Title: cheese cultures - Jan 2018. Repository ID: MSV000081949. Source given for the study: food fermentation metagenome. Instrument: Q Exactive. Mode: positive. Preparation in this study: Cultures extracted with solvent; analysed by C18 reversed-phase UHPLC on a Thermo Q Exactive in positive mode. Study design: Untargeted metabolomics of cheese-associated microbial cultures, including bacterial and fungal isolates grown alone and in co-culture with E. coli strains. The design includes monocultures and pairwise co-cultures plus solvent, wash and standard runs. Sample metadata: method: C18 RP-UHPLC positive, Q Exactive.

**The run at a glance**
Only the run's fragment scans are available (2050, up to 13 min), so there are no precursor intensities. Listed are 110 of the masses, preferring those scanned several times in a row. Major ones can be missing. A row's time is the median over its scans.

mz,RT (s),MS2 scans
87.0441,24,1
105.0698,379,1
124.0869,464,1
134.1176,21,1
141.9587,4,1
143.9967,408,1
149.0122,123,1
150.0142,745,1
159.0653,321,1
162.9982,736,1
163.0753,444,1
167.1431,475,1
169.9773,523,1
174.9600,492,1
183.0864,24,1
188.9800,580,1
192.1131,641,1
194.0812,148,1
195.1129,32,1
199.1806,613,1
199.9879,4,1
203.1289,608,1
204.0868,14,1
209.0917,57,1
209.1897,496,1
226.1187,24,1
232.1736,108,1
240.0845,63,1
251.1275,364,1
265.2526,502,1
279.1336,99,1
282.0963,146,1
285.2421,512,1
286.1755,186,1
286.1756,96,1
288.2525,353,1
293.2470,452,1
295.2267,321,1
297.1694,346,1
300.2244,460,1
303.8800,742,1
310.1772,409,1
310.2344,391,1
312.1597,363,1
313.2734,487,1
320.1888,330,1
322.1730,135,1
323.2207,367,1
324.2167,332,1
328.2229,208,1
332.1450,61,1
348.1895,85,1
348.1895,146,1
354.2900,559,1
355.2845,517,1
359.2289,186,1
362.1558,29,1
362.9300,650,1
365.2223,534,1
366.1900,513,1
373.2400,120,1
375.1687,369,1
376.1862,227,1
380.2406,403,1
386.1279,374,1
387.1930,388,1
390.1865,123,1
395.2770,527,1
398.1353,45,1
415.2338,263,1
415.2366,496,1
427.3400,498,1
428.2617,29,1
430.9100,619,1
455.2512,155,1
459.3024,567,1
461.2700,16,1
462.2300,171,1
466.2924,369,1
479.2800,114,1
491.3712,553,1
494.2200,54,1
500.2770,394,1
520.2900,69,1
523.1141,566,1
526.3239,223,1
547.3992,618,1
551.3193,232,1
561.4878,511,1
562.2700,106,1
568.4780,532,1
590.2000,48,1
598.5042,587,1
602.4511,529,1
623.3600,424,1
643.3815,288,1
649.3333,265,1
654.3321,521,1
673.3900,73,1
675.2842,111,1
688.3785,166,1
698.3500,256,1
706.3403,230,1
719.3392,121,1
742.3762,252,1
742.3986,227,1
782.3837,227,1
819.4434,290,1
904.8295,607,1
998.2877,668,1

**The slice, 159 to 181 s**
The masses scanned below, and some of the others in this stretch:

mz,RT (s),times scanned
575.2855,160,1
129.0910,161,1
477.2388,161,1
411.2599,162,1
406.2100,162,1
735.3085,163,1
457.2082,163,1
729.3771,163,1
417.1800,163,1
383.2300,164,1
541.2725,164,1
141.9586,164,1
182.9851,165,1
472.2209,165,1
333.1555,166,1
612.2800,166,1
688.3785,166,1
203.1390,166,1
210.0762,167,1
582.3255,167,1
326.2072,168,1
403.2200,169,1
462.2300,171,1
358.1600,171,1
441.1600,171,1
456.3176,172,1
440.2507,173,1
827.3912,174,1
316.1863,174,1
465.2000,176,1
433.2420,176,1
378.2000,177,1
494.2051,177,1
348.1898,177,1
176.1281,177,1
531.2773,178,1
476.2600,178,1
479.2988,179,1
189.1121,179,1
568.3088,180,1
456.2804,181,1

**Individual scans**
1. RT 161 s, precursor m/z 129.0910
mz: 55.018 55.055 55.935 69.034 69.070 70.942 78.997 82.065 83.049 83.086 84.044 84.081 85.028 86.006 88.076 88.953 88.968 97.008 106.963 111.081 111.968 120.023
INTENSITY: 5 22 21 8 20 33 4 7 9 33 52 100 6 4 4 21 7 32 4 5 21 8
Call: Neutral losses: CH2O2 to 83.086, C2H4O2 to 69.070. Fragments with one fitting formula: 85.028 C4H5O2+, 84.081 C5H10N+, 84.044 C4H6NO+, 83.086 C6H11+, 83.049 C5H7O+, 82.065 C5H8N+, 69.070 C5H9+, 69.034 C4H5O+, 55.055 C4H7+, 55.018 C3H3O+. Commonly read as 84.081 (lysine or pipecolate immonium), 84.044 (glutamate or glutamine fragment), though other structures fit.

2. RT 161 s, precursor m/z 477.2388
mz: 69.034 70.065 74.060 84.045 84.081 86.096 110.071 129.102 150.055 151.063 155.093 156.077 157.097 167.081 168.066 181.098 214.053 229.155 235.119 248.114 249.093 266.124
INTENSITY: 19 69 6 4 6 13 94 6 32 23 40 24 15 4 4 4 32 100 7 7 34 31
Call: Fragments with one fitting formula: 157.097 C7H13N2O2+, 156.077 C6H10N3O2+, 155.093 C6H11N4O+, 129.102 C6H13N2O+, 110.071 C5H8N3+, 86.096 C5H12N+, 84.081 C5H10N+, 74.060 C3H8NO+, 70.065 C4H8N+, 69.034 C4H5O+. Commonly read as 110.071 (histidine immonium), 70.065 (proline immonium), though other structures fit.

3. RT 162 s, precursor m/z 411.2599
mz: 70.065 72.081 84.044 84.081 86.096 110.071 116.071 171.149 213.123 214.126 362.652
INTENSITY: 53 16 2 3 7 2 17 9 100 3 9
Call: [M+H]+ of C20H34N4O5; probably CC(C)C(N)C(=O)NC(C(=O)N1CCCC1C(=O)N1CCCC1C(=O)O)C(C)C or a near isomer. Confidence 0.75.
Peak formulas, by exact mass: m/z 70.065 C4H8N+; m/z 72.081 C4H10N+; m/z 86.096 C5H12N+; m/z 116.071 C5H10NO2+; m/z 171.149 C9H19N2O+; m/z 213.123 C10H17N2O3+ loss of C10H18N2O2

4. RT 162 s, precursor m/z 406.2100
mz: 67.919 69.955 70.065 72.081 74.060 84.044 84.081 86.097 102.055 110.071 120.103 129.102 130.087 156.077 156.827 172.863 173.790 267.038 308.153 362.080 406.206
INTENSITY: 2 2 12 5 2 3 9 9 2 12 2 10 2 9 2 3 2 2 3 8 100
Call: Fragments with one fitting formula: 156.077 C6H10N3O2+, 129.102 C6H13N2O+, 110.071 C5H8N3+, 102.055 C4H8NO2+, 86.097 C5H12N+, 84.081 C5H10N+, 84.044 C4H6NO+, 74.060 C3H8NO+, 72.081 C4H10N+, 70.065 C4H8N+. Commonly read as 110.071 (histidine immonium), 86.097 (leucine or isoleucine immonium), 84.081 (lysine or pipecolate immonium), though other structures fit.

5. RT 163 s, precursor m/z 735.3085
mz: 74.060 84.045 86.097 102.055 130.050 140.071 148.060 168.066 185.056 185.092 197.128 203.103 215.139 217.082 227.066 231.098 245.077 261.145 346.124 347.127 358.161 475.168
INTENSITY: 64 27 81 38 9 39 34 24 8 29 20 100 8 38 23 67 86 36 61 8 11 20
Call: Fragments with one fitting formula: 168.066 C8H10NO3+, 140.071 C7H10NO2+, 130.050 C5H8NO3+, 102.055 C4H8NO2+, 86.097 C5H12N+, 84.045 C4H6NO+, 74.060 C3H8NO+. Commonly read as 86.097 (leucine or isoleucine immonium), 84.045 (glutamate or glutamine fragment), though other structures fit.

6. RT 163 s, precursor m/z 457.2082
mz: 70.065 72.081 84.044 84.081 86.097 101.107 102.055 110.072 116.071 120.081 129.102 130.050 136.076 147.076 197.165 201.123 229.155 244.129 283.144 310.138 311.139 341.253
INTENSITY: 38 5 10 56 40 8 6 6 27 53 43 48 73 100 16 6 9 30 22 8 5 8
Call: [M+H]+ of C23H28N4O6; a weak lead is Tyr-Phe-Gln, NC(=O)CCC(NC(=O)C(Cc1ccccc1)NC(=O)C(N)Cc1ccc(O)cc1)C(=O)O or something close to it. Confidence 0.52.
Peak formulas, by exact mass: m/z 70.065 C4H8N+; m/z 72.081 C4H10N+; m/z 84.044 C4H6NO+; m/z 84.081 C5H10N+; m/z 86.097 C5H12N+; m/z 101.107 C5H13N2+; m/z 102.055 C4H8NO2+; m/z 110.072 C5H8N3+; m/z 116.071 C5H10NO2+; m/z 120.081 C8H10N+; m/z 129.102 C6H13N2O+; m/z 130.050 C5H8NO3+; m/z 136.076 C8H10NO+; m/z 147.076 C5H11N2O3+; m/z 197.165 C11H21N2O+; m/z 201.123 C9H17N2O3+; m/z 229.155 C11H21N2O3+; m/z 244.129 C10H18N3O4+; m/z 283.144 C17H19N2O2+ loss of C6H10N2O4; m/z 311.139 C18H19N2O3+ loss of C5H10N2O3
Chance of each structure for C23H28N4O6 [M+H]+: Tyr-Phe-Gln, NC(=O)CCC(NC(=O)C(Cc1ccccc1)NC(=O)C(N)Cc1ccc(O)cc1)C(=O)O 0.28; Phe-Tyr-Gln, NC(=O)CCC(NC(=O)C(Cc1ccc(O)cc1)NC(=O)C(N)Cc1ccccc1)C(=O)O 0.24; none of these 0.48

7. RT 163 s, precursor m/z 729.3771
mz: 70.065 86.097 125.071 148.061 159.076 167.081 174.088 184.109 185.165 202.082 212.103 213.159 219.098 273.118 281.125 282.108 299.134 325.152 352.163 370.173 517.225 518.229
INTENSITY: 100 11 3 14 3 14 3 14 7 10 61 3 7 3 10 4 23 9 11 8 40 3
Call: C31H53N8O12+; most likely C31H52N8O12 as [M+H]+. No structure assigned. Confidence 0.85.
Peak formulas, by exact mass: m/z 70.065 C4H8N+; m/z 86.097 C5H12N+; m/z 148.061 C5H10NO4+; m/z 167.081 C8H11N2O2+; m/z 184.109 C8H14N3O2+; m/z 185.165 C10H21N2O+; m/z 202.082 C7H12N3O4+; m/z 212.103 C9H14N3O3+; m/z 370.173 C15H24N5O6+; m/z 517.225 C20H33N6O10+

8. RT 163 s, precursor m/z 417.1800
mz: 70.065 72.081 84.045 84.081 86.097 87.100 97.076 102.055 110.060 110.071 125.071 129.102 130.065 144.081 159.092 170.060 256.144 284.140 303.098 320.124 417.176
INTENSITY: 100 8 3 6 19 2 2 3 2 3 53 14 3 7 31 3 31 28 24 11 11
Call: Ranked ion formulas (unconfirmed): C17H29N4O6S+, score 0.33. Fragments with one fitting formula: 159.092 C10H11N2+, 144.081 C10H10N+, 129.102 C6H13N2O+, 125.071 C6H9N2O+, 86.097 C5H12N+, 84.081 C5H10N+, 72.081 C4H10N+, 70.065 C4H8N+. Commonly read as 159.092 (tryptophan immonium), 86.097 (leucine or isoleucine immonium), 70.065 (proline immonium), though other structures fit.

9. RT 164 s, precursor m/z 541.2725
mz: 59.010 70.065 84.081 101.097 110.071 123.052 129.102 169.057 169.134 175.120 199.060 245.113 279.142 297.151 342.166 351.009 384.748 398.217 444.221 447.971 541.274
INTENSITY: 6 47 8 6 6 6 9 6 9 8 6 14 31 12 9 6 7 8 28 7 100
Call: Fragments with one fitting formula: 169.134 C9H17N2O+, 129.102 C6H13N2O+, 110.071 C5H8N3+, 84.081 C5H10N+, 70.065 C4H8N+. Commonly read as 84.081 (lysine or pipecolate immonium), 70.065 (proline immonium), though other structures fit.

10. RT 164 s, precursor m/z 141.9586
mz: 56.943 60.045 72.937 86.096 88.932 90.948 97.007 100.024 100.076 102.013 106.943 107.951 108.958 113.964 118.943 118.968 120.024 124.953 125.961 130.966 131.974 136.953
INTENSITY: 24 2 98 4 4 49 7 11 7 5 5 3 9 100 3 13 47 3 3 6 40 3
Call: Reads as inorganic or metal-containing ion. Confidence 0.80.

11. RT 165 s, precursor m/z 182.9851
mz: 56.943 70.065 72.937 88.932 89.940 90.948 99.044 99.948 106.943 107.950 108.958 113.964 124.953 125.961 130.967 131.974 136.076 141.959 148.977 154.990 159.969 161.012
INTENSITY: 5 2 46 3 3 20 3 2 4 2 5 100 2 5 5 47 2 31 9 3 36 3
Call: Reads as inorganic or metal-containing ion. Confidence 0.80.

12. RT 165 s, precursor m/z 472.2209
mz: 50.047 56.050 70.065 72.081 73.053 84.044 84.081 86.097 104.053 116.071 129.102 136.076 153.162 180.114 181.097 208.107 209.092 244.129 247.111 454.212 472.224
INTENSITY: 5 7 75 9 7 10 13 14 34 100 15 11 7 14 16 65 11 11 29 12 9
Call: Ranked ion formulas (unconfirmed): C28H30N3O4+, score 0.08. Neutral losses: H2O to 454.212. Fragments with one fitting formula: 136.076 C8H10NO+, 129.102 C6H13N2O+, 116.071 C5H10NO2+, 86.097 C5H12N+, 84.081 C5H10N+, 84.044 C4H6NO+, 72.081 C4H10N+, 70.065 C4H8N+, 56.050 C3H6N+. Commonly read as 70.065 (proline immonium), though other structures fit.

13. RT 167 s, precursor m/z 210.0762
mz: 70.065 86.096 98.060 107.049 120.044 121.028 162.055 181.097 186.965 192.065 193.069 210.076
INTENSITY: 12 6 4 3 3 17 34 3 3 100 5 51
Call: Composition C10H12NO4+; not identified further. Confidence 1.00.
Peak formulas, by exact mass: m/z 70.065 C4H8N+ loss of C6H4O4; m/z 121.028 C7H5O2+ loss of C3H7NO2; m/z 162.055 C9H8NO2+ loss of CH4O2; m/z 192.065 C10H10NO3+ loss of H2O; m/z 210.076 C10H12NO4+ (precursor)

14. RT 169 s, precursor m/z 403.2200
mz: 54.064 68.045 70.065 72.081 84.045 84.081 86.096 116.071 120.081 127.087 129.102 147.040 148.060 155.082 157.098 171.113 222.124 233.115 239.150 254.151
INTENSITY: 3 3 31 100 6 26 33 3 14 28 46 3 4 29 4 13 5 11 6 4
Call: Ion formula probably C17H31N4O7+. Confidence 0.66.
Peak formulas, by exact mass: m/z 70.065 C4H8N+; m/z 72.081 C4H10N+; m/z 84.045 C4H6NO+; m/z 84.081 C5H10N+; m/z 86.096 C5H12N+; m/z 120.081 C8H10N+; m/z 127.087 C6H11N2O+; m/z 129.102 C6H13N2O+; m/z 155.082 C7H11N2O2+; m/z 171.113 C8H15N2O2+; m/z 222.124 C11H16N3O2+ loss of C6H15NO5; m/z 239.150 C11H19N4O2+ loss of C6H12O5

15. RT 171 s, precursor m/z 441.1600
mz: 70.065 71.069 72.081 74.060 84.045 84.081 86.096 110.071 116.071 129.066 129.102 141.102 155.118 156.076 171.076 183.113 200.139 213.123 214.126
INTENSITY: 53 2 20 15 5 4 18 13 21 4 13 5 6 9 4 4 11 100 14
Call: Ranked ion formulas (unconfirmed): C22H25N4O4S+, score 0.08. Fragments with one fitting formula: 156.076 C6H10N3O2+, 129.102 C6H13N2O+, 116.071 C5H10NO2+, 110.071 C5H8N3+, 86.096 C5H12N+, 84.045 C4H6NO+, 74.060 C3H8NO+, 72.081 C4H10N+, 70.065 C4H8N+. Commonly read as 86.096 (leucine or isoleucine immonium), 70.065 (proline immonium), though other structures fit.

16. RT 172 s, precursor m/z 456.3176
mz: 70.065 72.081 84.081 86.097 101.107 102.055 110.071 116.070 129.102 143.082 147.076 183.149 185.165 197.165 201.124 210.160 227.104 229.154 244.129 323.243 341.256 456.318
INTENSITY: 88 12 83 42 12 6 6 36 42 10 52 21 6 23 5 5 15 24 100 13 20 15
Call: C22H42N5O5+; most likely C22H41N5O5 as [M+H]+. No structure assigned. Confidence 0.94.
Peak formulas, by exact mass: m/z 70.065 C4H8N+; m/z 72.081 C4H10N+; m/z 84.081 C5H10N+; m/z 86.097 C5H12N+; m/z 101.107 C5H13N2+; m/z 102.055 C4H8NO2+; m/z 110.071 C5H8N3+; m/z 116.070 C5H10NO2+; m/z 129.102 C6H13N2O+; m/z 143.082 C6H11N2O2+; m/z 147.076 C5H11N2O3+; m/z 183.149 C10H19N2O+; m/z 185.165 C10H21N2O+; m/z 197.165 C11H21N2O+; m/z 201.124 C9H17N2O3+; m/z 210.160 C11H20N3O+; m/z 227.104 C10H15N2O4+; m/z 229.154 C11H21N2O3+; m/z 244.129 C10H18N3O4+; m/z 323.243 C17H31N4O2+ loss of C5H11NO3; m/z 456.318 C22H42N5O5+ (precursor)
Chance of each structure for C22H41N5O5 [M+H]+: CC(C)CC(NC(=O)C(NC(=O)C(N)CCCCN)C(C)C)C(=O)N1CCCC1C(=O)O (in silico) 0.07; CCC(C)C(NC(=O)C(NC(=O)C(N)CCCCN)C(C)C)C(=O)N1CCCC1C(=O)O (in silico) 0.06; none of these 0.87

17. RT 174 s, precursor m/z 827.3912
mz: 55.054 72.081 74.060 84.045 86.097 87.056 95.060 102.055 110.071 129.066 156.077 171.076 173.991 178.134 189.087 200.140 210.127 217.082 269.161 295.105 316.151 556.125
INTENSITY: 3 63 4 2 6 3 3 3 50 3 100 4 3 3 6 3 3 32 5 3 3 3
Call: Fragments with one fitting formula: 156.077 C6H10N3O2+, 110.071 C5H8N3+, 86.097 C5H12N+, 72.081 C4H10N+. Commonly read as 110.071 (histidine immonium), though other structures fit.

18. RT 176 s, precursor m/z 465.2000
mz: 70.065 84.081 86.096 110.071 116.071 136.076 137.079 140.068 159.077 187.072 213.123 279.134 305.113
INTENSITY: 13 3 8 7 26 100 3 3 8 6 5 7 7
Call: C21H29N4O8+; most likely C21H28N4O8 as [M+H]+. No structure assigned. Confidence 0.98.
Peak formulas, by exact mass: m/z 70.065 C4H8N+; m/z 86.096 C5H12N+; m/z 110.071 C5H8N3+; m/z 116.071 C5H10NO2+; m/z 136.076 C8H10NO+; m/z 159.077 C6H11N2O3+; m/z 187.072 C7H11N2O4+; m/z 213.123 C10H17N2O3+; m/z 279.134 C14H19N2O4+ loss of C7H10N2O4; m/z 305.113 C15H17N2O5+ loss of C6H12N2O3

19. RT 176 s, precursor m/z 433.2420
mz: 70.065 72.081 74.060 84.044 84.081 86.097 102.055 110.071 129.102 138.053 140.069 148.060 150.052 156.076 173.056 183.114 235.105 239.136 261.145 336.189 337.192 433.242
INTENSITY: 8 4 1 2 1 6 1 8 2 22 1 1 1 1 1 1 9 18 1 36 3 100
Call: [M+Na]+ of C20H34N4O5; a weak lead is CC(C)C(N)C(=O)NC(C(=O)N1CCCC1C(=O)N1CCCC1C(=O)O)C(C)C or something close to it. Confidence 0.63.
Peak formulas, by exact mass: m/z 70.065 C4H8N+; m/z 72.081 C4H10N+; m/z 84.044 C4H6NO+; m/z 84.081 C5H10N+; m/z 86.097 C5H12N+; m/z 110.071 C5H8N3+; m/z 129.102 C6H13N2O+; m/z 138.053 C5H9NNaO2+; m/z 235.105 C10H16N2NaO3+ loss of C10H18N2O2; m/z 239.136 C10H20N2NaO3+ loss of C10H14N2O2; m/z 336.189 C15H27N3NaO4+ loss of C5H7NO; m/z 433.242 C20H34N4NaO5+ (precursor)

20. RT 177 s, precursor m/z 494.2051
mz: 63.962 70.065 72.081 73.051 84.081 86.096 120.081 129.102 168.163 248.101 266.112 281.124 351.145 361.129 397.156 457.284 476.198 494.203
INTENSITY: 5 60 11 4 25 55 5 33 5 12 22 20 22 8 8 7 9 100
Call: Fragments with one fitting formula: 129.102 C6H13N2O+, 120.081 C8H10N+, 86.096 C5H12N+, 84.081 C5H10N+, 72.081 C4H10N+, 70.065 C4H8N+. Commonly read as 86.096 (leucine or isoleucine immonium), 84.081 (lysine or pipecolate immonium), 70.065 (proline immonium), though other structures fit.

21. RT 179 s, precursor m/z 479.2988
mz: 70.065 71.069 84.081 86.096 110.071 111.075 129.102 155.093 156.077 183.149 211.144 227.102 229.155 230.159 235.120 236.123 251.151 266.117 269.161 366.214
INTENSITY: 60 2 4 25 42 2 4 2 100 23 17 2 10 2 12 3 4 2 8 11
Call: C23H39N6O5+; most likely C23H38N6O5 as [M+H]+. No structure assigned. Confidence 1.00.
Peak formulas, by exact mass: m/z 70.065 C4H8N+; m/z 86.096 C5H12N+; m/z 110.071 C5H8N3+; m/z 156.077 C6H10N3O2+; m/z 183.149 C10H19N2O+; m/z 211.144 C11H19N2O2+; m/z 229.155 C11H21N2O3+; m/z 235.120 C11H15N4O2+; m/z 269.161 C12H21N4O3+; m/z 366.214 C17H28N5O4+ loss of C6H11NO

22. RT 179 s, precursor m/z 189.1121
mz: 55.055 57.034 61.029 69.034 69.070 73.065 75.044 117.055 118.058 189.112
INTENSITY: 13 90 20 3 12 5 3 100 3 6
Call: C9H17O4+; most likely C9H16O4 as [M+H]+. No structure assigned. Confidence 0.85.
Peak formulas, by exact mass: m/z 55.055 C4H7+ loss of C5H10O4; m/z 57.034 C3H5O+ loss of C6H12O3; m/z 61.029 C2H5O2+ loss of C7H12O2; m/z 69.070 C5H9+ loss of C4H8O4; m/z 73.065 C4H9O+ loss of C5H8O3; m/z 117.055 C5H9O3+ loss of C4H8O; m/z 189.112 C9H17O4+ (precursor)
Chance of each structure for C9H16O4 [M+H]+: (2-ethyl-2-methyl-1,3-dioxolan-4-yl)methyl acetate, CCC1(C)OCC(COC(C)=O)O1 0.15; (5,6-dimethyl-1,4-dioxan-2-yl)methyl acetate, CC(=O)OCC1COC(C)C(C)O1 0.03; none of these 0.82

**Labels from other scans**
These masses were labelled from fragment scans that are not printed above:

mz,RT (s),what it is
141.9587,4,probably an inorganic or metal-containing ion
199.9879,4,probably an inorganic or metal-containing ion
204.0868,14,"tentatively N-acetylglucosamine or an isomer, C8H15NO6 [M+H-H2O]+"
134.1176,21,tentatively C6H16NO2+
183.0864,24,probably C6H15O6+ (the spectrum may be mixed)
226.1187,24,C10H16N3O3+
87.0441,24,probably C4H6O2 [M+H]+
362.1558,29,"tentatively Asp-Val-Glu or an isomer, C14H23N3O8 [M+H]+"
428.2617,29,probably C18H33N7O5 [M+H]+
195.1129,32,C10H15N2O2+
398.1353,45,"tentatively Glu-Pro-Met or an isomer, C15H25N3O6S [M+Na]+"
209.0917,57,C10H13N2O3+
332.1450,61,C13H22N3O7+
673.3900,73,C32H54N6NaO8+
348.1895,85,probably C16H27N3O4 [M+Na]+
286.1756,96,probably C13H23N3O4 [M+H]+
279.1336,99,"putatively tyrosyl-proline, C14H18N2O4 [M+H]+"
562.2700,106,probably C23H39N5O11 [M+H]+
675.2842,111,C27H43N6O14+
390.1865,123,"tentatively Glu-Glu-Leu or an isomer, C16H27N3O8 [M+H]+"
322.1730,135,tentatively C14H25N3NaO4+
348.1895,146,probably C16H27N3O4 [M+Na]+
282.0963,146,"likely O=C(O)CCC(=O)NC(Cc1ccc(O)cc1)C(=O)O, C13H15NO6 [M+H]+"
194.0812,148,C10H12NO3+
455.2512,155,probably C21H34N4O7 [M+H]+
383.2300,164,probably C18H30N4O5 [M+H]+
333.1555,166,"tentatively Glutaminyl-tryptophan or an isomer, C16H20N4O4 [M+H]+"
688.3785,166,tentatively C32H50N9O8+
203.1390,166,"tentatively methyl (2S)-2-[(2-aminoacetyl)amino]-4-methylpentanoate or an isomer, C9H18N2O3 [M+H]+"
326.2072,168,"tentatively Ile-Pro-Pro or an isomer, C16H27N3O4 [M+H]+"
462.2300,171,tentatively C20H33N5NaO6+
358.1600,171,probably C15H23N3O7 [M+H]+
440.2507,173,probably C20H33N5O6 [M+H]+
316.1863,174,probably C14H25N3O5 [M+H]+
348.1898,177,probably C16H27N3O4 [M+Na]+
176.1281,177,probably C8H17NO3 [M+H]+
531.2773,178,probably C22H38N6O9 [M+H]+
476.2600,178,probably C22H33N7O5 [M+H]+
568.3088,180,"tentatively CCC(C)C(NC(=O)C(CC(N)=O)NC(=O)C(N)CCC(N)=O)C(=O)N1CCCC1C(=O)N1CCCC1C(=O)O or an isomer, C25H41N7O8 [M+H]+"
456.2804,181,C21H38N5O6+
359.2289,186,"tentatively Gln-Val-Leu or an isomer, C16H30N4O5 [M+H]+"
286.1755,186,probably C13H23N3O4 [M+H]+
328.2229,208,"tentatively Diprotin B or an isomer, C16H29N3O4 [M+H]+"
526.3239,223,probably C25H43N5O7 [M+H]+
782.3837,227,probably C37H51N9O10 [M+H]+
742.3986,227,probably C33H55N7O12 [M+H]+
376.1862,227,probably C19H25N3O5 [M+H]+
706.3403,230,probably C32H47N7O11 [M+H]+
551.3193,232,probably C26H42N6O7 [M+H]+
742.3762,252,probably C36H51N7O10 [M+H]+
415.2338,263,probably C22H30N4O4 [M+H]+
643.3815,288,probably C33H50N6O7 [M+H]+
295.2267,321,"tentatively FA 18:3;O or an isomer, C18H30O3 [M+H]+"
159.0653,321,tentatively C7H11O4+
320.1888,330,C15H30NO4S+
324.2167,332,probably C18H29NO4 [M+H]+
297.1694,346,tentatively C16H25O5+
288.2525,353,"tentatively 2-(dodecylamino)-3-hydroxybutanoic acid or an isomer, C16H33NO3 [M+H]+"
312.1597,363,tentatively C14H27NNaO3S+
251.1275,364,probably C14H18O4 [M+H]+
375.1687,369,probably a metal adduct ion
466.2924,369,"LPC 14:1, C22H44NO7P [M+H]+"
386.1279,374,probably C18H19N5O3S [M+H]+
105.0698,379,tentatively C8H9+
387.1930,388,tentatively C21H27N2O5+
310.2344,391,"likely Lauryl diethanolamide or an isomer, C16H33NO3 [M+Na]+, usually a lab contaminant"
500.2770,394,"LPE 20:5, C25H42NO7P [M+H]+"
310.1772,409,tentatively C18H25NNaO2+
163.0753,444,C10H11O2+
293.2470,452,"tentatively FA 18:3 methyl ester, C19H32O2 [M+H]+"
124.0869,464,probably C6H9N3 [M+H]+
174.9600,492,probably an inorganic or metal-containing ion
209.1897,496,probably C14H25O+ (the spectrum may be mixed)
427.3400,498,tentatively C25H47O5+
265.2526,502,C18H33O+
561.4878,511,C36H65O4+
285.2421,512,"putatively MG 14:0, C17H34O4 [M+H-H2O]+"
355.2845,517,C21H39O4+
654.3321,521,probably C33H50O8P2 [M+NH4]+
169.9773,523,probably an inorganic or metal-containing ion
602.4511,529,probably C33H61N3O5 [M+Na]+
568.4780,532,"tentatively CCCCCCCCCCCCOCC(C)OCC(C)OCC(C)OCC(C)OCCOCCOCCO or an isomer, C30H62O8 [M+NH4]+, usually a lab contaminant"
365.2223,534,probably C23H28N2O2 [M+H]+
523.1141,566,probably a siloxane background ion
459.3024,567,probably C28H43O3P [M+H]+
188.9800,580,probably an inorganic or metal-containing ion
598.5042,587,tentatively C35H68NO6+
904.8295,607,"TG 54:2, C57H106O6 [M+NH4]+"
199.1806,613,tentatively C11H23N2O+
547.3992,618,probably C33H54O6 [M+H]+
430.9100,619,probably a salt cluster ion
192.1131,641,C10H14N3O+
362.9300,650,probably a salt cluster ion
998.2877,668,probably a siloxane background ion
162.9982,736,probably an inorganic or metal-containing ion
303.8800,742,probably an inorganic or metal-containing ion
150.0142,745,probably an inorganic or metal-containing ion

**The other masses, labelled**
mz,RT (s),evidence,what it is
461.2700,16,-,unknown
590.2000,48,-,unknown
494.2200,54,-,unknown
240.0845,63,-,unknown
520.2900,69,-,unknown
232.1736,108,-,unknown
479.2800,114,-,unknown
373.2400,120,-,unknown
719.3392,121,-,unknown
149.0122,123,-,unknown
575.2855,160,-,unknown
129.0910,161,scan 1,unknown
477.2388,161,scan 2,unknown
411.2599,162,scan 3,"likely CC(C)C(N)C(=O)NC(C(=O)N1CCCC1C(=O)N1CCCC1C(=O)O)C(C)C or an isomer, C20H34N4O5 [M+H]+"
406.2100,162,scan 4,unknown
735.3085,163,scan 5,unknown
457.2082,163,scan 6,"tentatively Tyr-Phe-Gln or an isomer, C23H28N4O6 [M+H]+"
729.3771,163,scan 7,probably C31H52N8O12 [M+H]+
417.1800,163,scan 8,unknown
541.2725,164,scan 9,unknown
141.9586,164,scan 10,probably an inorganic or metal-containing ion
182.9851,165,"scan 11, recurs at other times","probably an inorganic or metal-containing ion (perhaps background, or a peak's tail)"
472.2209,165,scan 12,unknown
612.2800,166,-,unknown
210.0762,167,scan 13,C10H12NO4+
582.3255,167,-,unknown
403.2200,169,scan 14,tentatively C17H31N4O7+
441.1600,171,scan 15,unknown
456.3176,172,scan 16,probably C22H41N5O5 [M+H]+
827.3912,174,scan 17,unknown
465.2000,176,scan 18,probably C21H28N4O8 [M+H]+
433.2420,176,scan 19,"tentatively CC(C)C(N)C(=O)NC(C(=O)N1CCCC1C(=O)N1CCCC1C(=O)O)C(C)C or an isomer, C20H34N4O5 [M+Na]+"
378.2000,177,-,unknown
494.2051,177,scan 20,unknown
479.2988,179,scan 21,probably C23H38N6O5 [M+H]+
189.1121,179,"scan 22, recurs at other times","probably C9H16O4 [M+H]+ (perhaps background, or a peak's tail)"
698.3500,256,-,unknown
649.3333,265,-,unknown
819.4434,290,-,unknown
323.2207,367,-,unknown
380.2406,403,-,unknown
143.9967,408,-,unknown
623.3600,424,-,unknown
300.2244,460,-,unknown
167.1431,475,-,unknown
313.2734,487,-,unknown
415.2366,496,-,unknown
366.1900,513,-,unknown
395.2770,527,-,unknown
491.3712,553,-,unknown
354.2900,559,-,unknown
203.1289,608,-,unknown